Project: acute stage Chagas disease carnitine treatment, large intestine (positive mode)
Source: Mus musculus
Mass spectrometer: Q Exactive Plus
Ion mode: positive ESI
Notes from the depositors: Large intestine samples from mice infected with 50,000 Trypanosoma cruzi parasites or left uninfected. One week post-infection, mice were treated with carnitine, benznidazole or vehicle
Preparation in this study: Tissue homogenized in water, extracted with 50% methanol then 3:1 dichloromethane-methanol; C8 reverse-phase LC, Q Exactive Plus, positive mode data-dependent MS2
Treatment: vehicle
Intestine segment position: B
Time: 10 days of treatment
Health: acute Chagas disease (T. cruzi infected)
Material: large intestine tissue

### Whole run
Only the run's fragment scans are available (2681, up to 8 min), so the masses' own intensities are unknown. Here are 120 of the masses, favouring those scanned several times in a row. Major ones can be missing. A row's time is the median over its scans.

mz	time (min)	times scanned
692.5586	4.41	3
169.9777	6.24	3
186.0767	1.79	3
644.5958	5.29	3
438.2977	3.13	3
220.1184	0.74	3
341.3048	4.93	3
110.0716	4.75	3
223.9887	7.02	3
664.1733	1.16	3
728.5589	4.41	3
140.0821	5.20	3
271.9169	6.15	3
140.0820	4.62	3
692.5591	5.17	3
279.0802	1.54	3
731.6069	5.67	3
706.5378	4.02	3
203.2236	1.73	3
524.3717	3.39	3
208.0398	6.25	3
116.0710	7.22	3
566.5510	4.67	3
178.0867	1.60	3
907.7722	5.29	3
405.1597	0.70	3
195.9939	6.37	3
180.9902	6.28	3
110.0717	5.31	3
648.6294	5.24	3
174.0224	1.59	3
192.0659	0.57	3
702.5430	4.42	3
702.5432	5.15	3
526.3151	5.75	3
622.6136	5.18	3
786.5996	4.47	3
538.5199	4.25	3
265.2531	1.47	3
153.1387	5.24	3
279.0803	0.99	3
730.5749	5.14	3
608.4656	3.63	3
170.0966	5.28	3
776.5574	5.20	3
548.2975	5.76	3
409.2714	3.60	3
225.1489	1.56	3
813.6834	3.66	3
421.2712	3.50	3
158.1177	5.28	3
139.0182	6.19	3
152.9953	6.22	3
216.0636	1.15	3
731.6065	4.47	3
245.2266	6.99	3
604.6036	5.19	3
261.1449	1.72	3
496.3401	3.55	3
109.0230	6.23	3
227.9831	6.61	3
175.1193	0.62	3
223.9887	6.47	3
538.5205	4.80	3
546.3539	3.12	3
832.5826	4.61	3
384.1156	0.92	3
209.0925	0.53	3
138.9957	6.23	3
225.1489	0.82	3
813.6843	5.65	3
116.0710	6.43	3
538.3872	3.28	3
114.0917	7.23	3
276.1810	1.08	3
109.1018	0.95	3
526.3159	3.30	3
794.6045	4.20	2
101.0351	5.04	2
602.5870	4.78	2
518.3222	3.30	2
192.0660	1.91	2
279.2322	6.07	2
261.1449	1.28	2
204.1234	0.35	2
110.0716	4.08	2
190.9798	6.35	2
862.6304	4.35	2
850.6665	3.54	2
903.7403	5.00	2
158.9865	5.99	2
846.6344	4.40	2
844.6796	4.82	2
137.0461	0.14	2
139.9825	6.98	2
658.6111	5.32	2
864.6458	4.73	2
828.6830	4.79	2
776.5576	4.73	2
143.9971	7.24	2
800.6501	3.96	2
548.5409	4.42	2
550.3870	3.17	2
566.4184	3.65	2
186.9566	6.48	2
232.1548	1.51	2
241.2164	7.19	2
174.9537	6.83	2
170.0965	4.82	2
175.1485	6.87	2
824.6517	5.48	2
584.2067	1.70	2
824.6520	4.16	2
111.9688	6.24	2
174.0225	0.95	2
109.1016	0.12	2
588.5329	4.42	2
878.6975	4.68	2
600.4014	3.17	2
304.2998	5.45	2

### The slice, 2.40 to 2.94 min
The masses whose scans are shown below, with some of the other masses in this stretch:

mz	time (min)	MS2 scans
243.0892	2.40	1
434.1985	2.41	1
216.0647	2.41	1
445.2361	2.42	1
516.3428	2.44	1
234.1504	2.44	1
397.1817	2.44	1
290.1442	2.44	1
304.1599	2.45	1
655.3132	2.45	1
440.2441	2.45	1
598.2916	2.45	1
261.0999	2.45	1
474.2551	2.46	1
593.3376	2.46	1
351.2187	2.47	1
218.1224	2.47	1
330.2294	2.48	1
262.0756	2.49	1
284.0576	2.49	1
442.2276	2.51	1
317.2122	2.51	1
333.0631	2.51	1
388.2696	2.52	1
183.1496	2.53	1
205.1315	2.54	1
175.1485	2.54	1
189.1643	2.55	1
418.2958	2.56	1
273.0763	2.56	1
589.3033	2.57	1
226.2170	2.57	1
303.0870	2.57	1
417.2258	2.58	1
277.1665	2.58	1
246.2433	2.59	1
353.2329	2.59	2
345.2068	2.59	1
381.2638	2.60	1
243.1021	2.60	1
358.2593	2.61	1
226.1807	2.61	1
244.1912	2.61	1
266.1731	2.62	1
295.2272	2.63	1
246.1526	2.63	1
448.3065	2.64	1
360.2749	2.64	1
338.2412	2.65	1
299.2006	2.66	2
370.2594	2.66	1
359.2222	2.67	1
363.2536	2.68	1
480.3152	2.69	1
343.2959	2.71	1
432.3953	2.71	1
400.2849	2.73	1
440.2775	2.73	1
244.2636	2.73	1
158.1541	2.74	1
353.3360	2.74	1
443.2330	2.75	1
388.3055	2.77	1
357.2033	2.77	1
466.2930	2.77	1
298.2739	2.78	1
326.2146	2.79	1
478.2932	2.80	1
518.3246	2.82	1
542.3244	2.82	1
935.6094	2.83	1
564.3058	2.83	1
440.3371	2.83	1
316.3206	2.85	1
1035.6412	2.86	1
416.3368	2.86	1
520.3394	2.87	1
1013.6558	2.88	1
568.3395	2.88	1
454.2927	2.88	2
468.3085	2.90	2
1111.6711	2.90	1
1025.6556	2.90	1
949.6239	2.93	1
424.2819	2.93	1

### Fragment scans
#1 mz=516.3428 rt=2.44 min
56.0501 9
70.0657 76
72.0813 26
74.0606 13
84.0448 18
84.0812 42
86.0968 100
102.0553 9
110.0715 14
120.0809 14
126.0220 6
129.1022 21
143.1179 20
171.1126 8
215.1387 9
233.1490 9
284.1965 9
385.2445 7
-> Tentative formulas, best first: C29H46N3O5+ 0.54. If right, neutral C29H45N3O5, [M+H]+. If C29H46N3O5+: fragment formulas: 284.1965 C14H26N3O3+, 233.1490 C10H21N2O4+, 215.1387 C10H19N2O3+, 171.1126 C8H15N2O2+, 143.1179 C7H15N2O+, 129.1022 C6H13N2O+, 120.0809 C8H10N+, 110.0715 C5H8N3+, 102.0553 C4H8NO2+, 86.0968 C5H12N+, 84.0812 C5H10N+, 84.0448 C4H6NO+, 74.0606 C3H8NO+, 72.0813 C4H10N+, 70.0657 C4H8N+, 56.0501 C3H6N+.

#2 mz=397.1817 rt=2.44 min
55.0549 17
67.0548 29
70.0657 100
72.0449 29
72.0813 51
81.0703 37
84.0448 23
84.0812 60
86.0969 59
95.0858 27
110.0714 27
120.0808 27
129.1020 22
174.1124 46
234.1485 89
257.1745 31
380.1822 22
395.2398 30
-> Small ions: 120.0808 C8H10N+, 110.0714 C5H8N3+, 95.0858 C7H11+, 86.0969 C5H12N+, 84.0812 C5H10N+, 84.0448 C4H6NO+, 81.0703 C6H9+, 72.0813 C4H10N+, 72.0449 C3H6NO+, 70.0657 C4H8N+, 67.0548 C5H7+, 55.0549 C4H7+. Possible markers: 120.0808 (phenylalanine immonium), 110.0714 (histidine immonium), 86.0969 (leucine or isoleucine immonium). Tentative formulas, best first: C15H29N2O10+ 0.45.

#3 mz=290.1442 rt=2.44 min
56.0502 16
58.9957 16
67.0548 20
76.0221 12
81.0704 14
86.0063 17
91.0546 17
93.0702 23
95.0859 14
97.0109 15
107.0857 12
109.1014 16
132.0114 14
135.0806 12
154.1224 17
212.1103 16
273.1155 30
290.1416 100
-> Ion formula probably C13H24NO4S+. (p = 0.64).
Annotated peaks: 56.0502 = C3H6N+; 58.9957 = C2H3S+; 67.0548 = C5H7+; 76.0221 = C2H6NS+; 81.0704 = C6H9+; 86.0063 = C3H4NS+; 91.0546 = C7H7+; 93.0702 = C7H9+; 95.0859 = C7H11+; 97.0109 = C5H5S+; 107.0857 = C8H11+; 109.1014 = C8H13+; 132.0114 = C4H6NO2S+; 135.0806 = C9H11O+; 154.1224 = C9H16NO+; 212.1103 = C11H18NOS+ (C2H6O3 lost); 273.1155 = C13H21O4S+ (NH3 lost); 290.1416 = C13H24NO4S+ precursor

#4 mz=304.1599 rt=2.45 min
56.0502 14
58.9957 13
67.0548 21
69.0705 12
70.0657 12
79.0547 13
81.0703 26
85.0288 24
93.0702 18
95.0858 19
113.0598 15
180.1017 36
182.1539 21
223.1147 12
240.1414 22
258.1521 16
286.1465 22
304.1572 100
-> Small ions: 95.0858 C7H11+, 93.0702 C7H9+, 85.0288 C4H5O2+, 81.0703 C6H9+, 79.0547 C6H7+, 70.0657 C4H8N+, 69.0705 C5H9+, 67.0548 C5H7+, 56.0502 C3H6N+. Possible markers: 70.0657 (proline immonium).

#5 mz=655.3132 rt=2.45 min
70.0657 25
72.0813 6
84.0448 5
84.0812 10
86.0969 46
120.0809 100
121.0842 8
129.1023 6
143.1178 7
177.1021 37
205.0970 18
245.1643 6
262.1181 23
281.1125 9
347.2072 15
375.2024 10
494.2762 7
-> [M+H]+ of C32H42N6O9; a weak lead is CC(C)CC(NC(=O)CNC(=O)C(Cc1ccccc1)NC(=O)CN)C(=O)NC(Cc1ccccc1)C(=O)NC(CC(=O)O)C(=O)O or something close to it. (p = 0.52).
Ranked candidates for C32H42N6O9 [M+H]+: CC(C)CC(NC(=O)CNC(=O)C(Cc1ccccc1)NC(=O)CN)C(=O)NC(Cc1ccccc1)C(=O)NC(CC(=O)O)C(=O)O, p=0.35; CCC(C)C(NC(=O)CNC(=O)C(Cc1ccccc1)NC(=O)CN)C(=O)NC(Cc1ccccc1)C(=O)NC(CC(=O)O)C(=O)O (in silico), p=0.03; none of these, p=0.62
Annotated peaks: 70.0657 = C4H8N+; 72.0813 = C4H10N+; 84.0448 = C4H6NO+; 84.0812 = C5H10N+; 86.0969 = C5H12N+; 120.0809 = C8H10N+; 129.1023 = C6H13N2O+; 143.1178 = C7H15N2O+; 177.1021 = C10H13N2O+; 205.0970 = C11H13N2O2+

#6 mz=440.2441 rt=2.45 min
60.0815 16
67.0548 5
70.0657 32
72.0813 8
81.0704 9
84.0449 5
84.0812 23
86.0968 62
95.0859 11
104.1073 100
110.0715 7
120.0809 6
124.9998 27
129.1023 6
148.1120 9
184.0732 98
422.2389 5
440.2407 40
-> Tentatively the lipid PC 11:0 (C19H38NO8P, [M+H]+). (p = 0.91).
Annotated peaks: 60.0815 = C3H10N+; 67.0548 = C5H7+; 70.0657 = C4H8N+; 72.0813 = C4H10N+; 81.0704 = C6H9+; 84.0449 = C4H6NO+; 84.0812 = C5H10N+; 86.0968 = C5H12N+; 95.0859 = C7H11+; 104.1073 = C5H14NO+; 120.0809 = C8H10N+; 124.9998 = C2H6O4P+; 148.1120 = C10H14N+; 184.0732 = C5H15NO4P+; 440.2407 = C19H39NO8P+ precursor

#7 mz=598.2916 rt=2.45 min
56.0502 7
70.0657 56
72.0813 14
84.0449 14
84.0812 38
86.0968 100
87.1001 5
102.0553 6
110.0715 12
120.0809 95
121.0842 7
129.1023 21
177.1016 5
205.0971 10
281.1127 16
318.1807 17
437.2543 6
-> Ion formula probably C33H41N3NaO6+. Another ion of the same compound would help confirm this. (p = 0.77).
Annotated peaks: 56.0502 = C3H6N+; 70.0657 = C4H8N+; 72.0813 = C4H10N+; 84.0449 = C4H6NO+; 84.0812 = C5H10N+; 86.0968 = C5H12N+; 102.0553 = C4H8NO2+; 110.0715 = C5H8N3+; 120.0809 = C8H10N+; 129.1023 = C6H13N2O+; 205.0971 = C11H13N2O2+

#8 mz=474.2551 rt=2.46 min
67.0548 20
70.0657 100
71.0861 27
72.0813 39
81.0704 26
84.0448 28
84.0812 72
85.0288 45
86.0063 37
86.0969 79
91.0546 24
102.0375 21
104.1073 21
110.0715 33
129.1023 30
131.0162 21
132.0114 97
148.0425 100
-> Small ions: 110.0715 C5H8N3+, 104.1073 C5H14NO+, 91.0546 C7H7+, 86.0969 C5H12N+, 85.0288 C4H5O2+, 84.0812 C5H10N+, 84.0448 C4H6NO+, 81.0704 C6H9+, 72.0813 C4H10N+, 71.0861 C5H11+, 70.0657 C4H8N+, 67.0548 C5H7+. Possible markers: 110.0715 (histidine immonium), 104.1073 (choline), 91.0546 (benzyl or tropylium).

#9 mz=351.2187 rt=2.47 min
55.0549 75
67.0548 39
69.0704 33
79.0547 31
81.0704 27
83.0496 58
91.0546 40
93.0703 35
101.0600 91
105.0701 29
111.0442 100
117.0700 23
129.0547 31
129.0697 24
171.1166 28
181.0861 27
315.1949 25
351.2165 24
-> [M+H]+ of C20H30O5; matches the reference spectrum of C(C=C1CC2C(CC(O)C2C=CC(O)CC=CCC)O1)CCC(=O)O. Stereochemistry is not determined.
Annotated peaks: 55.0549 = C4H7+ from *C=CCC; 67.0548 = C5H7+; 69.0704 = C5H9+ from *CC=CCC; 79.0547 = C6H7+; 81.0704 = C6H9+; 83.0496 = C5H7O+; 91.0546 = C7H7+; 93.0703 = C7H9+; 101.0600 = C5H9O2+; 105.0701 = C8H9+; 111.0442 = C6H7O2+; 117.0700 = C9H9+; 129.0547 = C6H9O3+; 129.0697 = C10H9+; 171.1166 = C13H15+; 181.0861 = C10H13O3+; 315.1949 = C20H27O3+ (2 H2O lost); 351.2165 = C20H31O5+ precursor

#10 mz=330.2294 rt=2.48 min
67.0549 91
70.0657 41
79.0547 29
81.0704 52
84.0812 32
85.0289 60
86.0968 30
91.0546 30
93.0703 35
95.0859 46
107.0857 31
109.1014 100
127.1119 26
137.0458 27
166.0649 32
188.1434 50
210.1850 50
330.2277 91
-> acylcarnitine; CAR 10:1;O; C17H31NO5; [M+H]+. Only the carbons, unsaturation and extra oxygens of the chain are known.
Annotated peaks: 67.0549 = C5H7+; 70.0657 = C4H8N+; 79.0547 = C6H7+; 81.0704 = C6H9+; 84.0812 = C5H10N+; 85.0289 = C4H5O2+; 86.0968 = C5H12N+; 91.0546 = C7H7+; 93.0703 = C7H9+; 95.0859 = C7H11+; 107.0857 = C8H11+; 109.1014 = C8H13+; 127.1119 = C8H15O+; 210.1850 = C13H24NO+; 330.2277 = C17H32NO5+ precursor

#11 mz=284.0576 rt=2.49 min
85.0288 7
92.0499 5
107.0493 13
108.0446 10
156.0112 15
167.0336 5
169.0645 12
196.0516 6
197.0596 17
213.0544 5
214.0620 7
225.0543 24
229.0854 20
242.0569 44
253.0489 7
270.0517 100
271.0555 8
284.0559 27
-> Ion formula probably C15H10NO5+.

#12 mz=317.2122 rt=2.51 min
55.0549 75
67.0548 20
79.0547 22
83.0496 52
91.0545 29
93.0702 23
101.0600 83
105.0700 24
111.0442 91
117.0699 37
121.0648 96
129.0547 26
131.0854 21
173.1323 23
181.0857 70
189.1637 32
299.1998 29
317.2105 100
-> Ion formula C20H29O3+; adduct and structure open. (p = 1.00).
Annotated peaks: 55.0549 = C4H7+; 67.0548 = C5H7+; 79.0547 = C6H7+; 83.0496 = C5H7O+; 91.0545 = C7H7+; 93.0702 = C7H9+; 101.0600 = C5H9O2+; 105.0700 = C8H9+; 111.0442 = C6H7O2+; 117.0699 = C9H9+; 121.0648 = C8H9O+; 129.0547 = C6H9O3+; 131.0854 = C10H11+; 173.1323 = C13H17+; 181.0857 = C10H13O3+; 189.1637 = C14H21+; 299.1998 = C20H27O2+ (H2O lost); 317.2105 = C20H29O3+ precursor

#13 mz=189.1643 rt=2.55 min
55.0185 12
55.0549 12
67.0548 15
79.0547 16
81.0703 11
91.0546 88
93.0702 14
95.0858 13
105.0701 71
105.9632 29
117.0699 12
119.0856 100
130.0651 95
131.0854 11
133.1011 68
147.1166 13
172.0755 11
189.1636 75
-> Ion formula C14H21+; adduct and structure open. (p = 0.91).
Annotated peaks: 55.0549 = C4H7+; 67.0548 = C5H7+; 79.0547 = C6H7+; 81.0703 = C6H9+; 91.0546 = C7H7+ (C7H14 lost); 93.0702 = C7H9+ (C7H12 lost); 95.0858 = C7H11+ (C7H10 lost); 105.0701 = C8H9+ (C6H12 lost); 117.0699 = C9H9+ (C5H12 lost); 119.0856 = C9H11+ (C5H10 lost); 131.0854 = C10H11+ (C4H10 lost); 133.1011 = C10H13+ (C4H8 lost); 147.1166 = C11H15+ (C3H6 lost); 189.1636 = C14H21+ precursor

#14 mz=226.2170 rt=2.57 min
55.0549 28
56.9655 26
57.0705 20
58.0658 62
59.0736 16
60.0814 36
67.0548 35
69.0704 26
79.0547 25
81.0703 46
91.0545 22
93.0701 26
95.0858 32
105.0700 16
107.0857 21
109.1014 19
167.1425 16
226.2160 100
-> Ion formula C14H28NO+; adduct and structure open. (p = 0.96).
Annotated peaks: 55.0549 = C4H7+; 57.0705 = C4H9+; 67.0548 = C5H7+; 69.0704 = C5H9+; 79.0547 = C6H7+; 81.0703 = C6H9+; 91.0545 = C7H7+; 93.0701 = C7H9+; 95.0858 = C7H11+; 105.0700 = C8H9+; 107.0857 = C8H11+; 109.1014 = C8H13+; 167.1425 = C11H19O+ (C3H9N lost); 226.2160 = C14H28NO+ precursor

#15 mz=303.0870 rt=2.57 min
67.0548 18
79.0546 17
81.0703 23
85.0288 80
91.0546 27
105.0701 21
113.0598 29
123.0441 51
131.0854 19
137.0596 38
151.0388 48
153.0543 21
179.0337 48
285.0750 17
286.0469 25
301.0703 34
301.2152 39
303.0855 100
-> Ion C16H15O6+, likely [M+H]+ of C16H14O6; structure open. (p = 0.99).
Ranked candidates for C16H14O6 [M+H]+: COc1cc(C2COc3cc(O)cc(O)c3C2=O)ccc1O, p=0.10; COc1cc(O)ccc1C1Cc2ccc(O)c(O)c2OC1=O, p=0.06; secundiflorol H, COc1ccc(C2COc3cc(O)cc(O)c3C2=O)cc1O, p=0.03; Isoferreirin, COc1cc(O)ccc1C1COc2cc(O)cc(O)c2C1=O, p=0.03; none of these, p=0.78
Annotated peaks: 67.0548 = C5H7+; 79.0546 = C6H7+; 81.0703 = C6H9+; 85.0288 = C4H5O2+; 91.0546 = C7H7+; 105.0701 = C8H9+; 113.0598 = C6H9O2+; 123.0441 = C7H7O2+; 131.0854 = C10H11+; 137.0596 = C8H9O2+; 151.0388 = C8H7O3+; 153.0543 = C8H9O3+; 179.0337 = C9H7O4+; 285.0750 = C16H13O5+ (H2O lost); 303.0855 = C16H15O6+ precursor

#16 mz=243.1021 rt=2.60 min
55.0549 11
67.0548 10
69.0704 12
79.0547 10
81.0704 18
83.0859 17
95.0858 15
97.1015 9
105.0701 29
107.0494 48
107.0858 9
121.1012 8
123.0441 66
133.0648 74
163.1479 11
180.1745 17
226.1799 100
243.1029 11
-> Ion formula probably C15H15O3+. (p = 0.80).
Annotated peaks: 55.0549 = C4H7+; 67.0548 = C5H7+; 69.0704 = C5H9+; 79.0547 = C6H7+; 81.0704 = C6H9+; 95.0858 = C7H11+; 105.0701 = C8H9+; 107.0494 = C7H7O+; 107.0858 = C8H11+; 123.0441 = C7H7O2+; 133.0648 = C9H9O+; 243.1029 = C15H15O3+ precursor

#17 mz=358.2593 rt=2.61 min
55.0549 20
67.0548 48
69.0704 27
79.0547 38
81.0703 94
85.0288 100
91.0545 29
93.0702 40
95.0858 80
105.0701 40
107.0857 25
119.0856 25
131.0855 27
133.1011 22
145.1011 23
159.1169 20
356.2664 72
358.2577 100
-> [M+H]+ of CAR 12:1;O, C19H35NO5 (rule-based lipid annotation). Only the carbons, unsaturation and extra oxygens of the chain are known.
Annotated peaks: 55.0549 = C4H7+; 67.0548 = C5H7+; 69.0704 = C5H9+; 79.0547 = C6H7+; 81.0703 = C6H9+; 85.0288 = C4H5O2+; 91.0545 = C7H7+; 93.0702 = C7H9+; 95.0858 = C7H11+; 105.0701 = C8H9+; 107.0857 = C8H11+; 119.0856 = C9H11+; 131.0855 = C10H11+; 133.1011 = C10H13+; 145.1011 = C11H13+; 159.1169 = C12H15+; 358.2577 = C19H36NO5+ precursor

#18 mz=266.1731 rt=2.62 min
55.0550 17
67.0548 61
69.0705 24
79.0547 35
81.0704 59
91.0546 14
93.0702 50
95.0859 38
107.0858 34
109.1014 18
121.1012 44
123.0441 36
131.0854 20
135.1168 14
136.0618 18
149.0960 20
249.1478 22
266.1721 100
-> Ion formula C13H25NNaO3+; adduct and structure open. Another ion of the same compound would help confirm this. (p = 0.96).
Annotated peaks: 55.0550 = C4H7+; 67.0548 = C5H7+; 69.0705 = C5H9+; 79.0547 = C6H7+; 81.0704 = C6H9+; 91.0546 = C7H7+; 93.0702 = C7H9+; 95.0859 = C7H11+; 107.0858 = C8H11+; 109.1014 = C8H13+; 121.1012 = C9H13+; 123.0441 = C7H7O2+; 131.0854 = C10H11+; 135.1168 = C10H15+; 149.0960 = C10H13O+; 249.1478 = C13H22NaO3+ (NH3 lost); 266.1721 = C13H25NNaO3+ precursor

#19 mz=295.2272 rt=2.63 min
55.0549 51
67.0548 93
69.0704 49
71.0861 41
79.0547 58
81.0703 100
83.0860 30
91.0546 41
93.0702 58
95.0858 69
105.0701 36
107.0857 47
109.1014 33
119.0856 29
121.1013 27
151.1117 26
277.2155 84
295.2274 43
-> C18H30O3, seen as [M+H]+: FA 18:3;O.
Annotated peaks: 55.0549 = C4H7+; 67.0548 = C5H7+; 69.0704 = C5H9+; 71.0861 = C5H11+; 79.0547 = C6H7+; 81.0703 = C6H9+; 83.0860 = C6H11+; 91.0546 = C7H7+; 93.0702 = C7H9+; 95.0858 = C7H11+; 105.0701 = C8H9+; 107.0857 = C8H11+; 109.1014 = C8H13+; 119.0856 = C9H11+; 121.1013 = C9H13+; 151.1117 = C10H15O+; 277.2155 = C18H29O2+ (H2O lost); 295.2274 = C18H31O3+ precursor

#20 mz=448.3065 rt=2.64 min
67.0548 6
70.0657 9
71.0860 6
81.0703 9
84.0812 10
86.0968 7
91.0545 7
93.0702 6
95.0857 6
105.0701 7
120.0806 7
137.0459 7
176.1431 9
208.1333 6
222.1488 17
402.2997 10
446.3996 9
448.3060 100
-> Ion formula C26H42NO5+; adduct and structure open. Another ion of the same compound would help confirm this. (p = 0.91).
Annotated peaks: 67.0548 = C5H7+; 70.0657 = C4H8N+; 71.0860 = C5H11+; 81.0703 = C6H9+; 84.0812 = C5H10N+; 86.0968 = C5H12N+; 91.0545 = C7H7+; 93.0702 = C7H9+; 95.0857 = C7H11+; 105.0701 = C8H9+; 120.0806 = C8H10N+; 176.1431 = C12H18N+; 208.1333 = C12H18NO2+; 222.1488 = C13H20NO2+; 402.2997 = C25H40NO3+ (CH2O2 lost); 448.3060 = C26H42NO5+ precursor

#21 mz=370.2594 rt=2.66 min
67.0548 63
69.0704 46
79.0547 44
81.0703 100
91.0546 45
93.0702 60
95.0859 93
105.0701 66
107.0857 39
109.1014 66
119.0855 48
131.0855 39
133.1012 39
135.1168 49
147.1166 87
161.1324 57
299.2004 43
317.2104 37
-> Ion formula C20H36NO5+; adduct and structure open. (p = 1.00).
Annotated peaks: 67.0548 = C5H7+; 69.0704 = C5H9+; 79.0547 = C6H7+; 81.0703 = C6H9+; 91.0546 = C7H7+; 93.0702 = C7H9+; 95.0859 = C7H11+; 105.0701 = C8H9+; 107.0857 = C8H11+; 109.1014 = C8H13+; 119.0855 = C9H11+; 131.0855 = C10H11+; 133.1012 = C10H13+; 135.1168 = C10H15+; 147.1166 = C11H15+; 161.1324 = C12H17+; 299.2004 = C20H27O2+; 317.2104 = C20H29O3+ (2 H2O + NH3 lost)

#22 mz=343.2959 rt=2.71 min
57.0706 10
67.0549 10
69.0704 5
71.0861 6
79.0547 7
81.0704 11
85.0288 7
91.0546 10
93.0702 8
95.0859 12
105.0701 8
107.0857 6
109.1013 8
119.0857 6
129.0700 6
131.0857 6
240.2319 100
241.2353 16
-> Ion formula C19H39N2O3+; adduct and structure open. (p = 1.00).
Annotated peaks: 57.0706 = C4H9+; 67.0549 = C5H7+; 69.0704 = C5H9+; 71.0861 = C5H11+; 79.0547 = C6H7+; 81.0704 = C6H9+; 85.0288 = C4H5O2+; 91.0546 = C7H7+; 93.0702 = C7H9+; 95.0859 = C7H11+; 105.0701 = C8H9+; 107.0857 = C8H11+; 109.1013 = C8H13+; 119.0857 = C9H11+; 129.0700 = C10H9+; 131.0857 = C10H11+; 240.2319 = C15H30NO+

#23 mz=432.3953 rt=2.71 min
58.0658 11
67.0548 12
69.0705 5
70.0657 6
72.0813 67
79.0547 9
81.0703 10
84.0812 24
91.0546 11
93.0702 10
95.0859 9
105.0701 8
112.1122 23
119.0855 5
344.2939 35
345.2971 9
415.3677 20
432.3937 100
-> Ion C27H50N3O+, likely [M+H]+ of C27H49N3O; structure open. (p = 0.99). Likely class: Carboxylic acids and derivatives.
Annotated peaks: 58.0658 = C3H8N+; 67.0548 = C5H7+; 69.0705 = C5H9+; 70.0657 = C4H8N+; 72.0813 = C4H10N+; 79.0547 = C6H7+; 81.0703 = C6H9+; 84.0812 = C5H10N+; 91.0546 = C7H7+; 93.0702 = C7H9+; 95.0859 = C7H11+; 105.0701 = C8H9+; 112.1122 = C7H14N+; 119.0855 = C9H11+; 344.2939 = C23H38NO+ (C4H12N2 lost); 415.3677 = C27H47N2O+ (NH3 lost); 432.3937 = C27H50N3O+ precursor

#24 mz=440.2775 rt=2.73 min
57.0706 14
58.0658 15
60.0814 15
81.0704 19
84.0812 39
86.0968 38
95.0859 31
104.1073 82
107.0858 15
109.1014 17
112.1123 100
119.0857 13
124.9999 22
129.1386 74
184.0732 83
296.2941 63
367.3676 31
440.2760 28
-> LPC 12:0, C20H42NO7P, [M+H]+; lysophosphatidylcholine by its class-specific fragments.
Annotated peaks: 57.0706 = C4H9+; 58.0658 = C3H8N+; 60.0814 = C3H10N+; 81.0704 = C6H9+; 84.0812 = C5H10N+; 86.0968 = C5H12N+; 95.0859 = C7H11+; 104.1073 = C5H14NO+; 107.0858 = C8H11+; 109.1014 = C8H13+; 112.1123 = C7H14N+; 119.0857 = C9H11+; 124.9999 = C2H6O4P+; 184.0732 = C5H15NO4P+; 296.2941 = C19H38NO+; 440.2760 = C20H43NO7P+ precursor

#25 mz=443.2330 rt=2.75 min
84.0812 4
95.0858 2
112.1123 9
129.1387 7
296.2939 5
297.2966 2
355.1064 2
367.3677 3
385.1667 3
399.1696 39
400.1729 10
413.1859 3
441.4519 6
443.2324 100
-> Ion formula probably C28H31N2O3+. A better scan would help confirm this. (p = 0.72).
Annotated peaks: 84.0812 = C5H10N+; 95.0858 = C7H11+; 112.1123 = C7H14N+; 129.1387 = C7H17N2+; 399.1696 = C25H23N2O3+ (C3H8 lost); 413.1859 = C26H25N2O3+ (C2H6 lost); 443.2324 = C28H31N2O3+ precursor

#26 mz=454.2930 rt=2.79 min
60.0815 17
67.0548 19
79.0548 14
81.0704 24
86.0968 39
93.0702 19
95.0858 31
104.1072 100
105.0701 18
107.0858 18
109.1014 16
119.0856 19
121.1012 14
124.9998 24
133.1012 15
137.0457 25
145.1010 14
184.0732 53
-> Ion formula C21H45NO7P+; adduct and structure open. (p = 0.99). Likely class: Glycerophospholipids.
Annotated peaks: 60.0815 = C3H10N+; 67.0548 = C5H7+; 79.0548 = C6H7+; 81.0704 = C6H9+; 86.0968 = C5H12N+; 93.0702 = C7H9+; 95.0858 = C7H11+; 104.1072 = C5H14NO+; 105.0701 = C8H9+; 107.0858 = C8H11+; 109.1014 = C8H13+; 119.0856 = C9H11+; 121.1012 = C9H13+; 124.9998 = C2H6O4P+; 133.1012 = C10H13+; 145.1010 = C11H13+; 184.0732 = C5H15NO4P+

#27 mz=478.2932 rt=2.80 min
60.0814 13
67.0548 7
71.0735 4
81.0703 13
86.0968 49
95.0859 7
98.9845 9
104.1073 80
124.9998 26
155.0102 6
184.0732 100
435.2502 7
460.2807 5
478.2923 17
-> [M+H]+ of LPC 15:2, C23H44NO7P (rule-based lipid annotation). The chain is known only by its carbons and double bonds.
Annotated peaks: 60.0814 = C3H10N+; 67.0548 = C5H7+; 81.0703 = C6H9+; 86.0968 = C5H12N+; 95.0859 = C7H11+; 98.9845 = H4O4P+; 104.1073 = C5H14NO+; 124.9998 = C2H6O4P+; 155.0102 = C3H8O5P+; 184.0732 = C5H15NO4P+; 435.2502 = C21H40O7P+ (C2H5N lost); 478.2923 = C23H45NO7P+ precursor

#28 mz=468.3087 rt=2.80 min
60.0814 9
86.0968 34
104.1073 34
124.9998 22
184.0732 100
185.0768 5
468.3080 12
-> Lipid: LPC 14:0 (C22H46NO7P, [M+H]+).
Annotated peaks: 60.0814 = C3H10N+; 86.0968 = C5H12N+; 104.1073 = C5H14NO+; 124.9998 = C2H6O4P+; 184.0732 = C5H15NO4P+; 468.3080 = C22H47NO7P+ precursor

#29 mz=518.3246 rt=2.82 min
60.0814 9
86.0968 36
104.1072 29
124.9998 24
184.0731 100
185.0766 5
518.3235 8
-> Ion formula C24H50NNaO7P+; adduct and structure open. (p = 0.92). Likely class: Glycerophospholipids. Another ion of the same compound would help confirm this.
Annotated peaks: 60.0814 = C3H10N+; 86.0968 = C5H12N+; 104.1072 = C5H14NO+; 518.3235 = C24H50NNaO7P+ precursor

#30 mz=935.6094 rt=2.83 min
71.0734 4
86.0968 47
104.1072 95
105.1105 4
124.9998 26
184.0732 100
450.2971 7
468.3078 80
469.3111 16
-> Comes out with scan 28, and the two masses fit one molecule, C22H46NO7P, as [M+H]+ there and [2M+H]+ here. So this ion is probably C44H93N2O14P2+.
Annotated peaks: 86.0968 = C5H12N+; 104.1072 = C5H14NO+; 124.9998 = C2H6O4P+; 184.0732 = C5H15NO4P+; 450.2971 = C22H45NO6P+

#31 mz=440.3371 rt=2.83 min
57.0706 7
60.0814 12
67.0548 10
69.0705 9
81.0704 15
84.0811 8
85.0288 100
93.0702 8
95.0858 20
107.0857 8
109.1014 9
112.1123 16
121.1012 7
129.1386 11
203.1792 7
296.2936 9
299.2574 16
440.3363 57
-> Fragments are those of a acylcarnitine. Mass fits CAR 18:2;O, C25H45NO5, as [M+H]+. The places of the oxygens and of any double bond are not determined.
Annotated peaks: 57.0706 = C4H9+; 60.0814 = C3H10N+; 67.0548 = C5H7+; 69.0705 = C5H9+; 81.0704 = C6H9+; 84.0811 = C5H10N+; 85.0288 = C4H5O2+; 93.0702 = C7H9+; 95.0858 = C7H11+; 107.0857 = C8H11+; 109.1014 = C8H13+; 112.1123 = C7H14N+; 121.1012 = C9H13+; 203.1792 = C15H23+; 299.2574 = C18H35O3+; 440.3363 = C25H46NO5+ precursor

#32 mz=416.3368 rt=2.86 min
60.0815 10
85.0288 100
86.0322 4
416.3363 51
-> Level 3: CAR 16:0;O | C23H45NO5 | [M+H]+. Only the carbons, unsaturation and extra oxygens of the chain are known.
Annotated peaks: 60.0815 = C3H10N+; 85.0288 = C4H5O2+; 416.3363 = C23H46NO5+ precursor

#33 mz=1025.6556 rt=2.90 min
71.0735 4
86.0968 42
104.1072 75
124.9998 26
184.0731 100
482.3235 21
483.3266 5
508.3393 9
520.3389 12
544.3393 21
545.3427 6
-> Small ions: 104.1072 C5H14NO+, 86.0968 C5H12N+. Possible markers: 104.1072 (choline).

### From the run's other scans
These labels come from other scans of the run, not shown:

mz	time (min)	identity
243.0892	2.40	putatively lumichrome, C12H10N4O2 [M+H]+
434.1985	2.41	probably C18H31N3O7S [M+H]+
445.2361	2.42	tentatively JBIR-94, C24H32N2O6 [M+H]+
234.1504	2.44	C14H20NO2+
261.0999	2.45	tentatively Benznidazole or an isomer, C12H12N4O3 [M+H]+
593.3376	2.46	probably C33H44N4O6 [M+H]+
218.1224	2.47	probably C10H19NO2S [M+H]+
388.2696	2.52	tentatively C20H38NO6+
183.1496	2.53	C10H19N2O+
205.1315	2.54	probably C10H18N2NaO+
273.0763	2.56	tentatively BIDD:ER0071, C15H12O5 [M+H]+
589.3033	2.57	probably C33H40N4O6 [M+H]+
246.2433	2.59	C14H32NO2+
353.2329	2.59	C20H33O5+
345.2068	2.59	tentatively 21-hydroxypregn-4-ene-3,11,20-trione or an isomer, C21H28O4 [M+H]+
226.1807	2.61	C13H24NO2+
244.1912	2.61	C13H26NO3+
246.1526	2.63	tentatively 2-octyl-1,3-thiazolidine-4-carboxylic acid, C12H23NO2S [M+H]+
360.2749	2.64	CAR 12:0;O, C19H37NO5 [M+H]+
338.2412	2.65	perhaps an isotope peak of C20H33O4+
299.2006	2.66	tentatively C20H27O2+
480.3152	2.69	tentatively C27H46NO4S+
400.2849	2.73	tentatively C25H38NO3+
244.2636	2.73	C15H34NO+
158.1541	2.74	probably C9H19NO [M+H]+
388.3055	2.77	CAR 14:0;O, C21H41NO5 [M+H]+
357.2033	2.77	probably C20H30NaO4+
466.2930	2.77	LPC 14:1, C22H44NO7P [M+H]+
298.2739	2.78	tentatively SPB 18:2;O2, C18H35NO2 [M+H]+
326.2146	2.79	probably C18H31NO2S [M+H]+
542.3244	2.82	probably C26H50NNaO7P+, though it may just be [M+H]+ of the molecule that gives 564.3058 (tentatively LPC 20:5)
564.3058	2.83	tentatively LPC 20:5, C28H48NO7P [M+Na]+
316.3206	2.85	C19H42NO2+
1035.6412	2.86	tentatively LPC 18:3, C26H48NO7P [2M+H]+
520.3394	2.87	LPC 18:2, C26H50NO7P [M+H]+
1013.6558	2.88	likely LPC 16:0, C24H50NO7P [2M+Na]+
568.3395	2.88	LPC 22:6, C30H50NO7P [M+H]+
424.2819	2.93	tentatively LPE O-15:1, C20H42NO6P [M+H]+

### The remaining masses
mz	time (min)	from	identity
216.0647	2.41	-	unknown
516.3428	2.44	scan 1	unknown
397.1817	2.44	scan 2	unknown
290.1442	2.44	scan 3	tentatively C13H24NO4S+
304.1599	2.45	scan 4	unknown
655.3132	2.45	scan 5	tentatively CC(C)CC(NC(=O)CNC(=O)C(Cc1ccccc1)NC(=O)CN)C(=O)NC(Cc1ccccc1)C(=O)NC(CC(=O)O)C(=O)O or an isomer, C32H42N6O9 [M+H]+
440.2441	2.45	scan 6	tentatively PC 11:0, C19H38NO8P [M+H]+
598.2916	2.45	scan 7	tentatively C33H41N3NaO6+
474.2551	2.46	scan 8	unknown
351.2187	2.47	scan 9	putatively CCC=CCC(O)C=CC1C(O)CC2OC(=CCCCC(=O)O)CC21, C20H30O5 [M+H]+
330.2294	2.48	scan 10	CAR 10:1;O, C17H31NO5 [M+H]+
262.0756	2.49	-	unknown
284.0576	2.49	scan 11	tentatively C15H10NO5+
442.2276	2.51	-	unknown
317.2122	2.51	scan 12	C20H29O3+
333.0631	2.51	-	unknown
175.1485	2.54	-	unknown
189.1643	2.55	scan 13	C14H21+
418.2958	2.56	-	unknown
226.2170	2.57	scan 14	C14H28NO+
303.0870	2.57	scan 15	probably C16H14O6 [M+H]+
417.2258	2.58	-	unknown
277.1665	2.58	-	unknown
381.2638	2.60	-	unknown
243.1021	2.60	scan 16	tentatively C15H15O3+
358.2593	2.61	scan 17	CAR 12:1;O, C19H35NO5 [M+H]+
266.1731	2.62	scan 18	probably C13H25NNaO3+
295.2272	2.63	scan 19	putatively FA 18:3;O, C18H30O3 [M+H]+
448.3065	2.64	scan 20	probably C26H42NO5+
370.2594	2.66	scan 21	C20H36NO5+
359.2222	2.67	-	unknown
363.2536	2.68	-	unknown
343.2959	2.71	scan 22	C19H39N2O3+
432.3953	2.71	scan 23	probably C27H49N3O [M+H]+
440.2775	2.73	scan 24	LPC 12:0, C20H42NO7P [M+H]+
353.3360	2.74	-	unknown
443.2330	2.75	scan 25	tentatively C28H31N2O3+
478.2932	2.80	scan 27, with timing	LPC 15:2, C23H44NO7P [M+H]+, though it may just be [M+K]+ of the molecule that gives 440.3371 (CAR 18:2;O)
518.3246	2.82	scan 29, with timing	probably [M+Na]+ of the molecule that gives 1013.6558 (likely LPC 16:0)
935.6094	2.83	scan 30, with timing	probably [2M+H]+ of the molecule that gives 468.3085 (LPC 14:0)
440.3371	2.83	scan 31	CAR 18:2;O, C25H45NO5 [M+H]+
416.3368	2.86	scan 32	CAR 16:0;O, C23H45NO5 [M+H]+
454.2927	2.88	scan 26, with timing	C21H45NO7P+, though it may just be [M+K]+ of the molecule that gives 416.3368 (CAR 16:0;O)
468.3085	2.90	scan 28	LPC 14:0, C22H46NO7P [M+H]+
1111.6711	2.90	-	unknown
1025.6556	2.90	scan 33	unknown
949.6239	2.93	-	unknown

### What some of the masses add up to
- At 2.88 min, 2 masses probably come from one molecule, likely LPC 16:0 (C24H50NO7P): 1013.6558 [2M+Na]+ and 518.3246 [M+Na]+.
- At 2.90 min, 2 masses probably come from one molecule, LPC 14:0 (C22H46NO7P): 468.3085 [M+H]+ and 935.6094 [2M+H]+.